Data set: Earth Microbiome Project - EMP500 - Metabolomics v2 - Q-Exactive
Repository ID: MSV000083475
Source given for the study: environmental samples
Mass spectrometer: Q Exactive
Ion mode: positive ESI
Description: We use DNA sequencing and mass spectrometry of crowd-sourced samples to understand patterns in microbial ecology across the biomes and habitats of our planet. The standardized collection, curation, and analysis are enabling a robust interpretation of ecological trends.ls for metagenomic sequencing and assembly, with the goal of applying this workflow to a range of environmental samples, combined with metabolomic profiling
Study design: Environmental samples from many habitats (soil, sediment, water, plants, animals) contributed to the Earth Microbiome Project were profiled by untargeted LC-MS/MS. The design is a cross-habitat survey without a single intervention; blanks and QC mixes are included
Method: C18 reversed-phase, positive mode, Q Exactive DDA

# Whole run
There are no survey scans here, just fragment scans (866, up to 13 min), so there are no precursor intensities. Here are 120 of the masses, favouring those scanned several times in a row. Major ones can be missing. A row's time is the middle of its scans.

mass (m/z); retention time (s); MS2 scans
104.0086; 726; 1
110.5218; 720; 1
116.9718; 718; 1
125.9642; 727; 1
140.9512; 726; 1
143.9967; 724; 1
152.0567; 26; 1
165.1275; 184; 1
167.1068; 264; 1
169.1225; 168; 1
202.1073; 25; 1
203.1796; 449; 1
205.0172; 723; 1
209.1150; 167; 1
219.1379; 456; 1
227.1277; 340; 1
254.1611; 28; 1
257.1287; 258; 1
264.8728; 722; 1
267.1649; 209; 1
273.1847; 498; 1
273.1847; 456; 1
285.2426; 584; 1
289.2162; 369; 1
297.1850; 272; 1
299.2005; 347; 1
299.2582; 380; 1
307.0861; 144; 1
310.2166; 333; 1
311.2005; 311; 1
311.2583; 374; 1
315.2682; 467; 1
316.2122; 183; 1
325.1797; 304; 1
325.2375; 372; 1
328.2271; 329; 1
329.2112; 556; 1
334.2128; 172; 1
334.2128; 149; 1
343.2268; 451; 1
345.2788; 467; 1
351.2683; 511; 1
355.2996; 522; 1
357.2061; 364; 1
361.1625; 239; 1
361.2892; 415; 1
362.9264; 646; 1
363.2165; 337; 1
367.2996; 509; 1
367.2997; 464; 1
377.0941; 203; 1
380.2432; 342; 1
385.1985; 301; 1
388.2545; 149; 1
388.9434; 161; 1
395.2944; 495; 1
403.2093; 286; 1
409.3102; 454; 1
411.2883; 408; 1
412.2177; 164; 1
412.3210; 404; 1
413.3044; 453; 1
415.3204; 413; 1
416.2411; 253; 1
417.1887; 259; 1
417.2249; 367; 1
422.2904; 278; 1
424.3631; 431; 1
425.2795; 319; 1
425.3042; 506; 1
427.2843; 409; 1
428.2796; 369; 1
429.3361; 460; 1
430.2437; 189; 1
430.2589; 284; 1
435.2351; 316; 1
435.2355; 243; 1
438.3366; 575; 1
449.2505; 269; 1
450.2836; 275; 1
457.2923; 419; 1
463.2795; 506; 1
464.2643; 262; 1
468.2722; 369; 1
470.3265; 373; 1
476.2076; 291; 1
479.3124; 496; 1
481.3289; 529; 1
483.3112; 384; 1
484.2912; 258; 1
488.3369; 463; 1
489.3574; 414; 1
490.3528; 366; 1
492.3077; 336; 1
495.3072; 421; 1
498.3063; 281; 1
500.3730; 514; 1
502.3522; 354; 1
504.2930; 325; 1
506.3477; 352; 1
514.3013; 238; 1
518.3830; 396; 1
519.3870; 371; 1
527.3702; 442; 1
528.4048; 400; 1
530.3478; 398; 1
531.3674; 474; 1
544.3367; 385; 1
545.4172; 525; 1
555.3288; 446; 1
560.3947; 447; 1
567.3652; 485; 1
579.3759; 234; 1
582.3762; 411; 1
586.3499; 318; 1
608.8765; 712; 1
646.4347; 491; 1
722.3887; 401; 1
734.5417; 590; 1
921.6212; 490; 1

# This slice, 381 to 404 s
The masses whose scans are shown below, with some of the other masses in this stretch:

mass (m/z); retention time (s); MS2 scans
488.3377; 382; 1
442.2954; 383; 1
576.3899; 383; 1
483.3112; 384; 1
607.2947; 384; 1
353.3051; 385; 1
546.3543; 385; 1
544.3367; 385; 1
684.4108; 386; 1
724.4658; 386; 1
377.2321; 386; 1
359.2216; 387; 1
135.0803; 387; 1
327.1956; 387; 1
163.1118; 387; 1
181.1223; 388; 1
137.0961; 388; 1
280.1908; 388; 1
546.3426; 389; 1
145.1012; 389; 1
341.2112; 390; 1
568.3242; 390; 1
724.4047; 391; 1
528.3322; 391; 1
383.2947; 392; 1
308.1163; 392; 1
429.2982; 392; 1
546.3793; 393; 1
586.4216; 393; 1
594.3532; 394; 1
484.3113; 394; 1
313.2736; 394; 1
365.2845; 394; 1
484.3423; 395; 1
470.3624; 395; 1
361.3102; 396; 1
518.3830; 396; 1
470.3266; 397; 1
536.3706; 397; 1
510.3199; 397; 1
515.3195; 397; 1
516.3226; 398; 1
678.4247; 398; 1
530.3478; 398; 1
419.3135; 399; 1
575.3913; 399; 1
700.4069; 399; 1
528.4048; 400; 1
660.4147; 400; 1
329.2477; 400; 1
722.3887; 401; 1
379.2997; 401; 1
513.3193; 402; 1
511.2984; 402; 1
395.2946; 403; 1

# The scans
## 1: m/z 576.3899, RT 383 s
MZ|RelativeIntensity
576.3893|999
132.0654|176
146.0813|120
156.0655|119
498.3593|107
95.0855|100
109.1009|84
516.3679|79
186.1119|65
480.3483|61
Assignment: Best ion formula, uncertain: C33H54NO7+. A better scan would help confirm this. Confidence 0.77.
Peak formulas, by exact mass: m/z 576.3893 precursor; m/z 516.3679 C31H50NO5+ (loss of C2H4O2); m/z 498.3593 C31H48NO4+ (loss of C2H6O3); m/z 480.3483 C31H46NO3+; m/z 186.1119 C9H16NO3+; m/z 156.0655 C7H10NO3+; m/z 146.0813 C6H12NO3+; m/z 132.0654 C5H10NO3+; m/z 109.1009 C8H13+; m/z 95.0855 C7H11+

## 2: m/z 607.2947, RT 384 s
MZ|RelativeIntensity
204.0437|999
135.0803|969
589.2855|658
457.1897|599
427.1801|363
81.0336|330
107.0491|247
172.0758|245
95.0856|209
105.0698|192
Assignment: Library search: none. Ranked ion formulas (unconfirmed): C33H43N4O5S+ 0.35. Precursor loses H2O to 589.2855. Fragments with one fitting formula: 135.0803 C9H11O+, 107.0491 C7H7O+, 105.0698 C8H9+, 95.0856 C7H11+, 81.0336 C5H5O+.

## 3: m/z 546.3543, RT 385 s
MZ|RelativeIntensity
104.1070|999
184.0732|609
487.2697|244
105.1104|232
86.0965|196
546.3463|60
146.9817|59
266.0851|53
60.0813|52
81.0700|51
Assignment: Best ion formula, uncertain: C26H54NNaO7P+. Confidence 0.72.
Peak formulas, by exact mass: m/z 146.9817 C2H5NaO4P+; m/z 104.1070 C5H14NO+; m/z 86.0965 C5H12N+; m/z 81.0700 C6H9+; m/z 60.0813 C3H10N+

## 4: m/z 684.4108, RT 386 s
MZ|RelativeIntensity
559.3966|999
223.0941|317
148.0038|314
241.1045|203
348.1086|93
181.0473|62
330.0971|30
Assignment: Best ion formula, uncertain: C34H63NNaO9S+. Another ion of the same compound would help confirm this. Confidence 0.67.
Peak formulas, by exact mass: m/z 559.3966 C32H56NaO6+; m/z 223.0941 C10H16NaO4+; m/z 181.0473 C7H10NaO4+

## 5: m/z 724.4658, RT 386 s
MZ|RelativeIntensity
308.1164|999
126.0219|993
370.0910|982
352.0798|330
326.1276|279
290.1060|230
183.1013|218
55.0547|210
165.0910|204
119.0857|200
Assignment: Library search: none. Ranked ion formulas (unconfirmed): C36H70NO11S+ 0.24. Fragments with one fitting formula: 119.0857 C9H11+, 55.0547 C4H7+.

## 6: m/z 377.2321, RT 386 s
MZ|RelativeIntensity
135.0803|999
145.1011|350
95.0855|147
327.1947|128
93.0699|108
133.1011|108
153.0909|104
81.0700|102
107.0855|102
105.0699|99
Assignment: Composition C22H33O5+; not identified further. Confidence 1.00.
Peak formulas, by exact mass: m/z 327.1947 C21H27O3+; m/z 153.0909 C9H13O2+; m/z 145.1011 C11H13+; m/z 135.0803 C9H11O+; m/z 107.0855 C8H11+; m/z 105.0699 C8H9+; m/z 95.0855 C7H11+; m/z 93.0699 C7H9+; m/z 81.0700 C6H9+

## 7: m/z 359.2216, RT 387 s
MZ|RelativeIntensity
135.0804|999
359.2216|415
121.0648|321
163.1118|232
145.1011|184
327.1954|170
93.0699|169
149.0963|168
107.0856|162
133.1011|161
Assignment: Composition C22H31O4+; not identified further. Confidence 1.00.
Peak formulas, by exact mass: m/z 359.2216 precursor; m/z 327.1954 C21H27O3+ (loss of CH4O); m/z 163.1118 C11H15O+; m/z 149.0963 C10H13O+; m/z 145.1011 C11H13+; m/z 135.0804 C9H11O+; m/z 121.0648 C8H9O+; m/z 107.0856 C8H11+; m/z 93.0699 C7H9+

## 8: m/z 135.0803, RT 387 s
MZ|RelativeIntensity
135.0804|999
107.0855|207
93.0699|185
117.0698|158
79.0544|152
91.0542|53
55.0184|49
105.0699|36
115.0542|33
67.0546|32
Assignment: Composition C9H11O+; not identified further. Confidence 1.00.
Peak formulas, by exact mass: m/z 135.0804 precursor; m/z 117.0698 C9H9+ (loss of H2O); m/z 107.0855 C8H11+ (loss of CO); m/z 105.0699 C8H9+ (loss of CH2O); m/z 93.0699 C7H9+ (loss of C2H2O); m/z 91.0542 C7H7+ (loss of C2H4O); m/z 79.0544 C6H7+ (loss of C3H4O); m/z 67.0546 C5H7+ (loss of C4H4O); m/z 55.0184 C3H3O+ (loss of C6H8)

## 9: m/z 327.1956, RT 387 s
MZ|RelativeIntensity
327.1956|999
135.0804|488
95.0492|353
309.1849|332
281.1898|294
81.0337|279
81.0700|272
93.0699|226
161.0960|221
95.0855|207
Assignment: Composition C21H27O3+; not identified further. Confidence 1.00.
Peak formulas, by exact mass: m/z 327.1956 precursor; m/z 309.1849 C21H25O2+ (loss of H2O); m/z 281.1898 C20H25O+ (loss of CH2O2); m/z 161.0960 C11H13O+; m/z 135.0804 C9H11O+; m/z 95.0855 C7H11+; m/z 95.0492 C6H7O+; m/z 93.0699 C7H9+; m/z 81.0700 C6H9+; m/z 81.0337 C5H5O+

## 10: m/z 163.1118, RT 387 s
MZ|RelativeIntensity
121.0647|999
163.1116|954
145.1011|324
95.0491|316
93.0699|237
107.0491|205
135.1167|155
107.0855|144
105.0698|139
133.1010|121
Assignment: Composition C11H15O+; not identified further. Confidence 1.00.
Peak formulas, by exact mass: m/z 163.1116 precursor; m/z 145.1011 C11H13+ (loss of H2O); m/z 135.1167 C10H15+ (loss of CO); m/z 121.0647 C8H9O+ (loss of C3H6); m/z 107.0855 C8H11+ (loss of C3H4O); m/z 107.0491 C7H7O+ (loss of C4H8); m/z 105.0698 C8H9+ (loss of C3H6O); m/z 95.0491 C6H7O+ (loss of C5H8); m/z 93.0699 C7H9+ (loss of C4H6O)

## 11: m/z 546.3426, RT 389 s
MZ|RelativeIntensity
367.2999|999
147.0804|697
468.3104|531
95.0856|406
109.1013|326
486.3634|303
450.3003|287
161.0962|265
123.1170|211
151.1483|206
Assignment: C31H48NO7+; most likely C31H47NO7 as [M+H]+. No structure assigned. Confidence 0.84.
Peak formulas, by exact mass: m/z 468.3104 C29H42NO4+ (loss of C2H6O3); m/z 450.3003 C29H40NO3+; m/z 367.2999 C26H39O+; m/z 161.0962 C11H13O+; m/z 151.1483 C11H19+; m/z 147.0804 C10H11O+; m/z 123.1170 C9H15+; m/z 109.1013 C8H13+; m/z 95.0856 C7H11+

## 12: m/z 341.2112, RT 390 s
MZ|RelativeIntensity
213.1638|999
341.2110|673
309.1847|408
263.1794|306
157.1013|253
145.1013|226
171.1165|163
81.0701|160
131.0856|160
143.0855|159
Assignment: Composition C22H29O3+; not identified further. Confidence 1.00.
Peak formulas, by exact mass: m/z 341.2110 precursor; m/z 309.1847 C21H25O2+ (loss of CH4O); m/z 263.1794 C20H23+ (loss of C2H6O3); m/z 213.1638 C16H21+; m/z 171.1165 C13H15+; m/z 157.1013 C12H13+; m/z 145.1013 C11H13+; m/z 143.0855 C11H11+; m/z 131.0856 C10H11+; m/z 81.0701 C6H9+

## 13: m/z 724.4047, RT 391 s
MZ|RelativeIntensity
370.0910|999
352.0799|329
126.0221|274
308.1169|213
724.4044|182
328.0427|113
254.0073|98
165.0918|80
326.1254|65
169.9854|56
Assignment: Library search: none. Formula: undetermined.

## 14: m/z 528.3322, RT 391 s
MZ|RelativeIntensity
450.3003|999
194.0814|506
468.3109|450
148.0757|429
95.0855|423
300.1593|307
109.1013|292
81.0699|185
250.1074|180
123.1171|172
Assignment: C31H46NO6+; most likely C31H45NO6 as [M+H]+. No structure assigned. Confidence 0.87.
Peak formulas, by exact mass: m/z 468.3109 C29H42NO4+ (loss of C2H4O2); m/z 450.3003 C29H40NO3+ (loss of C2H6O3); m/z 300.1593 C18H22NO3+; m/z 250.1074 C13H16NO4+; m/z 194.0814 C10H12NO3+; m/z 148.0757 C9H10NO+; m/z 123.1171 C9H15+; m/z 109.1013 C8H13+; m/z 95.0855 C7H11+; m/z 81.0699 C6H9+

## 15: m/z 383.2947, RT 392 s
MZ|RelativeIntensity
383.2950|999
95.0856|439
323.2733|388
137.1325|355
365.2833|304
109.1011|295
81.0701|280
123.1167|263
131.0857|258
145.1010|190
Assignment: Composition C26H39O2+; not identified further. Confidence 1.00.
Peak formulas, by exact mass: m/z 383.2950 precursor; m/z 365.2833 C26H37O+ (loss of H2O); m/z 323.2733 C24H35+ (loss of C2H4O2); m/z 145.1010 C11H13+; m/z 137.1325 C10H17+; m/z 131.0857 C10H11+; m/z 123.1167 C9H15+; m/z 109.1011 C8H13+; m/z 95.0856 C7H11+; m/z 81.0701 C6H9+

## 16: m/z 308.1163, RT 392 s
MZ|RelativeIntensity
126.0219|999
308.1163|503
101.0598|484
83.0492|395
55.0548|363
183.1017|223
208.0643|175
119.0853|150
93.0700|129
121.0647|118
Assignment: Best ion formula, uncertain: C12H22NO6S+. Confidence 0.56.
Peak formulas, by exact mass: m/z 308.1163 precursor; m/z 208.0643 C7H14NO4S+; m/z 183.1017 C10H15O3+; m/z 126.0219 C2H8NO3S+; m/z 121.0647 C8H9O+; m/z 119.0853 C9H11+; m/z 101.0598 C5H9O2+; m/z 93.0700 C7H9+; m/z 83.0492 C5H7O+; m/z 55.0548 C4H7+

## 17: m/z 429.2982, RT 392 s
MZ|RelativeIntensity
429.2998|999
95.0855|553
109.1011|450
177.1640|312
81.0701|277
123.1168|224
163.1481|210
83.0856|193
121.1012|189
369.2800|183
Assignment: Composition C27H41O4+; not identified further. Confidence 0.94.
Peak formulas, by exact mass: m/z 429.2998 precursor; m/z 369.2800 C25H37O2+ (loss of C2H4O2); m/z 177.1640 C13H21+; m/z 163.1481 C12H19+; m/z 123.1168 C9H15+; m/z 109.1011 C8H13+; m/z 95.0855 C7H11+; m/z 83.0856 C6H11+; m/z 81.0701 C6H9+
Possible structures for C27H40O4 [M+H]+ (probability): CC(=O)OC1CC2C3(C)CCCC(C)(C)C3CCC2(C)C2CC=C(C=O)C(C=O)C12C 0.10; something else 0.90

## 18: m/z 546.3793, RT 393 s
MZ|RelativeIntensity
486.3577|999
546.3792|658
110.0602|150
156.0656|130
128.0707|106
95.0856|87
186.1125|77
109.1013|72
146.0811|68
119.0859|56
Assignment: Best ion formula, uncertain: C32H52NO6+. Confidence 0.79.
Peak formulas, by exact mass: m/z 546.3792 precursor; m/z 486.3577 C30H48NO4+ (loss of C2H4O2); m/z 186.1125 C9H16NO3+; m/z 156.0656 C7H10NO3+; m/z 146.0811 C6H12NO3+; m/z 128.0707 C6H10NO2+; m/z 119.0859 C9H11+; m/z 110.0602 C6H8NO+; m/z 109.1013 C8H13+; m/z 95.0856 C7H11+

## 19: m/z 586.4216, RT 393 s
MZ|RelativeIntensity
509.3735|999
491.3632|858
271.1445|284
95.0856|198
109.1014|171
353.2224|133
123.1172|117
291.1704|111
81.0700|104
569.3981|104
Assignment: C34H56N3O5+; most likely C34H52N2O5 as [M+NH4]+. No structure assigned. Confidence 0.82.
Peak formulas, by exact mass: m/z 509.3735 C32H49N2O3+ (loss of C2H7NO2); m/z 491.3632 C32H47N2O2+; m/z 353.2224 C22H29N2O2+; m/z 291.1704 C16H23N2O3+; m/z 271.1445 C16H19N2O2+; m/z 123.1172 C9H15+; m/z 109.1014 C8H13+; m/z 95.0856 C7H11+; m/z 81.0700 C6H9+

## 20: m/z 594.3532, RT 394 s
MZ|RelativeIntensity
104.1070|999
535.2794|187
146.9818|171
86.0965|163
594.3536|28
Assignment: Tentatively the lipid LPC 22:4 (C30H54NO7P, [M+Na]+). Confidence 0.62.
Peak formulas, by exact mass: m/z 594.3536 precursor; m/z 535.2794 C27H45NaO7P+ (loss of C3H9N); m/z 146.9818 C2H5NaO4P+; m/z 104.1070 C5H14NO+; m/z 86.0965 C5H12N+

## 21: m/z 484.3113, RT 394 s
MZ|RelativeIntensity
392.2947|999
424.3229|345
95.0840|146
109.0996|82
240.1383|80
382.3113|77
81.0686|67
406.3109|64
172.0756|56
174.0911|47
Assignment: Best ion formula, uncertain: C22H46NO10+. The call may need more than this one scan.

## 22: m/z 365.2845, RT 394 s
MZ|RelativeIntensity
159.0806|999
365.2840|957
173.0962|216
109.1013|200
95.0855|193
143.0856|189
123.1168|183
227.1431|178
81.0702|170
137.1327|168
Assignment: Best ion formula, uncertain: C26H37O+. Confidence 0.77.
Peak formulas, by exact mass: m/z 365.2840 precursor; m/z 227.1431 C16H19O+; m/z 173.0962 C12H13O+; m/z 159.0806 C11H11O+; m/z 143.0856 C11H11+; m/z 137.1327 C10H17+; m/z 123.1168 C9H15+; m/z 109.1013 C8H13+; m/z 95.0855 C7H11+; m/z 81.0702 C6H9+

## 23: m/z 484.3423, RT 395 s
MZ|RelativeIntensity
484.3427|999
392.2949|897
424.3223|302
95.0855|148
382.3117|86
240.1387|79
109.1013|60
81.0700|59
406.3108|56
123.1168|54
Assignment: Composition C30H46NO4+; not identified further. Confidence 1.00.
Peak formulas, by exact mass: m/z 484.3427 precursor; m/z 424.3223 C28H42NO2+ (loss of C2H4O2); m/z 406.3108 C28H40NO+ (loss of C2H6O3); m/z 392.2949 C27H38NO+ (loss of C3H8O3); m/z 382.3117 C26H40NO+; m/z 240.1387 C16H18NO+; m/z 123.1168 C9H15+; m/z 109.1013 C8H13+; m/z 95.0855 C7H11+; m/z 81.0700 C6H9+

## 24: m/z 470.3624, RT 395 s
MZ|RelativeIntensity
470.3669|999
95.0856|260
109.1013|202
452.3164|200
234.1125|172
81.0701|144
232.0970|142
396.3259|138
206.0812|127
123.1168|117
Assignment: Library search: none. Formula: undetermined. Fragments with one fitting formula: 123.1168 C9H15+, 109.1013 C8H13+, 95.0856 C7H11+, 81.0701 C6H9+.

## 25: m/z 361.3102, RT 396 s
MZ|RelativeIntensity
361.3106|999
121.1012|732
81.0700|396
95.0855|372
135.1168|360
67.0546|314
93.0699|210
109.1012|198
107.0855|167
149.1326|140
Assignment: Tentatively the lipid FA 24:3;O (C24H42O3, [M+H-H2O]+). Confidence 0.58.
Peak formulas, by exact mass: m/z 361.3106 precursor; m/z 149.1326 C11H17+; m/z 135.1168 C10H15+; m/z 109.1012 C8H13+; m/z 107.0855 C8H11+; m/z 95.0855 C7H11+; m/z 93.0699 C7H9+; m/z 81.0700 C6H9+; m/z 67.0546 C5H7+

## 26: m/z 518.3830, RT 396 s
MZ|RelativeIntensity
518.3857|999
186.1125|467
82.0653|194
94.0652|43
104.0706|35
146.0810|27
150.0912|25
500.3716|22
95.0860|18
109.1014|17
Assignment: Composition C31H52NO5+; not identified further. Confidence 0.99.
Peak formulas, by exact mass: m/z 518.3857 precursor; m/z 500.3716 C31H50NO4+ (loss of H2O); m/z 186.1125 C9H16NO3+; m/z 150.0912 C9H12NO+; m/z 146.0810 C6H12NO3+; m/z 104.0706 C4H10NO2+; m/z 94.0652 C6H8N+; m/z 82.0653 C5H8N+

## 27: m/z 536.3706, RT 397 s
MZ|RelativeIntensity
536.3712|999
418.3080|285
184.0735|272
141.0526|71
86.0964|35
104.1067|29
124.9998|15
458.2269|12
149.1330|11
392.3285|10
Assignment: LPC 19:1, C27H54NO7P, [M+H]+; lysophosphatidylcholine by its class-specific fragments.
Peak formulas, by exact mass: m/z 536.3712 precursor; m/z 418.3080 C22H45NO4P+; m/z 184.0735 C5H15NO4P+; m/z 149.1330 C11H17+; m/z 124.9998 C2H6O4P+; m/z 104.1067 C5H14NO+; m/z 86.0964 C5H12N+

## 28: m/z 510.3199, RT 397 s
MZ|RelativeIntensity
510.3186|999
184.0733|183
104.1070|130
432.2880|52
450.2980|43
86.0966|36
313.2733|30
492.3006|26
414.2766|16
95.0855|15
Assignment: Tentatively the lipid LPC 16:1;O (C24H48NO8P, [M+H]+). Confidence 0.91.
Peak formulas, by exact mass: m/z 510.3186 precursor; m/z 450.2980 C22H45NO6P+ (loss of C2H4O2); m/z 432.2880 C22H43NO5P+ (loss of C2H6O3); m/z 414.2766 C22H41NO4P+; m/z 313.2733 C19H37O3+; m/z 184.0733 C5H15NO4P+; m/z 104.1070 C5H14NO+; m/z 95.0855 C7H11+; m/z 86.0966 C5H12N+

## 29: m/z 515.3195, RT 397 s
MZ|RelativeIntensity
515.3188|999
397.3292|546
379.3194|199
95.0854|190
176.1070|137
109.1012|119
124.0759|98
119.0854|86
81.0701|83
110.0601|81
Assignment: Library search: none. Formula: undetermined. Fragments with one fitting formula: 124.0759 C7H10NO+, 119.0854 C9H11+, 110.0601 C6H8NO+, 109.1012 C8H13+, 95.0854 C7H11+, 81.0701 C6H9+.

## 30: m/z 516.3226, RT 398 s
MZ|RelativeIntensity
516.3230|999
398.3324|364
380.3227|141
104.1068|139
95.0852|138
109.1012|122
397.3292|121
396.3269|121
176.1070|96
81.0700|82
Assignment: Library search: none. Formula: undetermined. Fragments with one fitting formula: 109.1012 C8H13+, 104.1068 C5H14NO+, 95.0852 C7H11+, 81.0700 C6H9+. Commonly read as 104.1068 (choline), though other structures fit.

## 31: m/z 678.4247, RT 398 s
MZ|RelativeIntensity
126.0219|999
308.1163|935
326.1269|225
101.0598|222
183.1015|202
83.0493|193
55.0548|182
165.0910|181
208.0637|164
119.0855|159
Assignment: Best ion formula, uncertain: C34H64NO10S+. Confidence 0.65.
Peak formulas, by exact mass: m/z 326.1269 C12H24NO7S+; m/z 308.1163 C12H22NO6S+; m/z 208.0637 C7H14NO4S+; m/z 183.1015 C10H15O3+; m/z 165.0910 C10H13O2+; m/z 126.0219 C2H8NO3S+; m/z 119.0855 C9H11+; m/z 101.0598 C5H9O2+; m/z 83.0493 C5H7O+; m/z 55.0548 C4H7+

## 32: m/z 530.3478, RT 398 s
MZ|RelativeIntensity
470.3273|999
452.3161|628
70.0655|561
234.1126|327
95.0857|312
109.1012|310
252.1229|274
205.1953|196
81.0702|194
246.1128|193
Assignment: Composition C31H48NO6+; not identified further. Confidence 1.00.
Peak formulas, by exact mass: m/z 470.3273 C29H44NO4+ (loss of C2H4O2); m/z 452.3161 C29H42NO3+ (loss of C2H6O3); m/z 252.1229 C13H18NO4+; m/z 246.1128 C14H16NO3+; m/z 234.1126 C13H16NO3+; m/z 205.1953 C15H25+; m/z 109.1012 C8H13+; m/z 95.0857 C7H11+; m/z 81.0702 C6H9+; m/z 70.0655 C4H8N+

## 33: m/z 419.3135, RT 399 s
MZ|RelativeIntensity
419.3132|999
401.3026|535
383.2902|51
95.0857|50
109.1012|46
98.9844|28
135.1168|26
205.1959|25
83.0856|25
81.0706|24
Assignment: Composition C26H43O4+; not identified further.

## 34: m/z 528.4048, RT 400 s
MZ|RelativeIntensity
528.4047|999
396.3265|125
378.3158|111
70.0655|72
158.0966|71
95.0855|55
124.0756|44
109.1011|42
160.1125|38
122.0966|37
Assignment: Composition C33H54NO4+; not identified further. Confidence 0.98.
Peak formulas, by exact mass: m/z 528.4047 precursor; m/z 396.3265 C27H42NO+; m/z 378.3158 C27H40N+; m/z 160.1125 C11H14N+; m/z 158.0966 C11H12N+; m/z 124.0756 C7H10NO+; m/z 122.0966 C8H12N+; m/z 109.1011 C8H13+; m/z 95.0855 C7H11+; m/z 70.0655 C4H8N+

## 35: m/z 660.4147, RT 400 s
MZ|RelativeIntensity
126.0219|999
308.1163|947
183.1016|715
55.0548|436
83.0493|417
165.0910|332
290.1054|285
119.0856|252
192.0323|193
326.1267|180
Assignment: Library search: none. Formula: undetermined. Fragments with one fitting formula: 119.0856 C9H11+, 83.0493 C5H7O+, 55.0548 C4H7+.

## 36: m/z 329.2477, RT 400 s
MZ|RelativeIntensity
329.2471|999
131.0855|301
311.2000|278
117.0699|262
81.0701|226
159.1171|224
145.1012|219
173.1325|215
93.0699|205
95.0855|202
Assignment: Composition C22H33O2+; not identified further. Confidence 1.00.
Peak formulas, by exact mass: m/z 329.2471 precursor; m/z 173.1325 C13H17+; m/z 159.1171 C12H15+; m/z 145.1012 C11H13+; m/z 131.0855 C10H11+; m/z 117.0699 C9H9+; m/z 95.0855 C7H11+; m/z 93.0699 C7H9+; m/z 81.0701 C6H9+

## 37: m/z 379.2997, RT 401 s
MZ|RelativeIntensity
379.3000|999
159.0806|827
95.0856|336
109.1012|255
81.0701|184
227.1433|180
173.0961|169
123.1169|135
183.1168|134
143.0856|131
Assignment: Best ion formula, uncertain: C27H39O+. Confidence 0.79.
Peak formulas, by exact mass: m/z 379.3000 precursor; m/z 227.1433 C16H19O+; m/z 183.1168 C14H15+; m/z 173.0961 C12H13O+; m/z 159.0806 C11H11O+; m/z 143.0856 C11H11+; m/z 123.1169 C9H15+; m/z 109.1012 C8H13+; m/z 95.0856 C7H11+; m/z 81.0701 C6H9+

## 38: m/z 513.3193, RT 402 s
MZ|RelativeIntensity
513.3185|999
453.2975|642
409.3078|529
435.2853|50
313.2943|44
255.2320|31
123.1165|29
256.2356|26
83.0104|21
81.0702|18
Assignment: C29H46NaO6+; most likely C29H46O6 as [M+Na]+. No structure assigned. Confidence 0.97.
Peak formulas, by exact mass: m/z 513.3185 precursor; m/z 453.2975 C27H42NaO4+ (loss of C2H4O2); m/z 435.2853 C27H40NaO3+ (loss of C2H6O3); m/z 409.3078 C26H42NaO2+; m/z 255.2320 C16H31O2+; m/z 123.1165 C9H15+

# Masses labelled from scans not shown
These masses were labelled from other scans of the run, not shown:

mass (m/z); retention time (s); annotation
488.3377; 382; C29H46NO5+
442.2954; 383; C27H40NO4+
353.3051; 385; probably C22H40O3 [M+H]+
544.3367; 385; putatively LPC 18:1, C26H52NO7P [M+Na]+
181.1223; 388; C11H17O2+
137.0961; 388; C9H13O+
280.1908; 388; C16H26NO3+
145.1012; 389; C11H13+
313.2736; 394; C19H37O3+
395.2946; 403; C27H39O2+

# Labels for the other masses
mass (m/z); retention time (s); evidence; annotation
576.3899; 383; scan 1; tentatively C33H54NO7+
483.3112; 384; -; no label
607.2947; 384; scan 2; no label
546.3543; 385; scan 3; tentatively C26H54NNaO7P+
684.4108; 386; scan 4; tentatively C34H63NNaO9S+
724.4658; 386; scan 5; no label
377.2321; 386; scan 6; C22H33O5+
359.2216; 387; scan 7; C22H31O4+
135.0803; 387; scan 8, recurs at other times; C9H11O+ (perhaps background, or a peak's tail)
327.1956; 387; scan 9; C21H27O3+
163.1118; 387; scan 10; C11H15O+
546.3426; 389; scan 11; probably C31H47NO7 [M+H]+
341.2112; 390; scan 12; C22H29O3+
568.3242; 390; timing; probably [M+Na]+ of the molecule that gives 546.3426 (C31H47NO7)
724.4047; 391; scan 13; no label
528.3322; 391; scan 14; probably C31H45NO6 [M+H]+
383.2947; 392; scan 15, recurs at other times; C26H39O2+ (perhaps background, or a peak's tail)
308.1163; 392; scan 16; tentatively C12H22NO6S+
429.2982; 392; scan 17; C27H41O4+
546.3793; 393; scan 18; tentatively C32H52NO6+
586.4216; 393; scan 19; probably C34H52N2O5 [M+NH4]+
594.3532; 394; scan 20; tentatively LPC 22:4, C30H54NO7P [M+Na]+
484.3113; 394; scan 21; tentatively C22H46NO10+
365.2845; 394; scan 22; tentatively C26H37O+
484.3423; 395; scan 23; C30H46NO4+
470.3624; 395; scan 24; no label
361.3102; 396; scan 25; tentatively FA 24:3;O, C24H42O3 [M+H-H2O]+
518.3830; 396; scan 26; C31H52NO5+
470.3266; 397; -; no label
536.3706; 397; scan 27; LPC 19:1, C27H54NO7P [M+H]+
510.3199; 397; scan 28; tentatively LPC 16:1;O, C24H48NO8P [M+H]+
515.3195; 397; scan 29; no label
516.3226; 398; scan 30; no label
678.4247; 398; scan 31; tentatively C34H64NO10S+
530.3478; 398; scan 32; C31H48NO6+
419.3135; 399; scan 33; probably C26H43O4+
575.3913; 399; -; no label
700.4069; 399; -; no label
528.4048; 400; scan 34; C33H54NO4+
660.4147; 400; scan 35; no label
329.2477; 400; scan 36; C22H33O2+
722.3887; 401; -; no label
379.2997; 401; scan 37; tentatively C27H39O+
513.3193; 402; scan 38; probably C29H46O6 [M+Na]+
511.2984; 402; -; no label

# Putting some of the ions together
- At 389 s, 2 masses probably come from one molecule, C31H47NO7: 546.3426 [M+H]+ and 568.3242 [M+Na]+.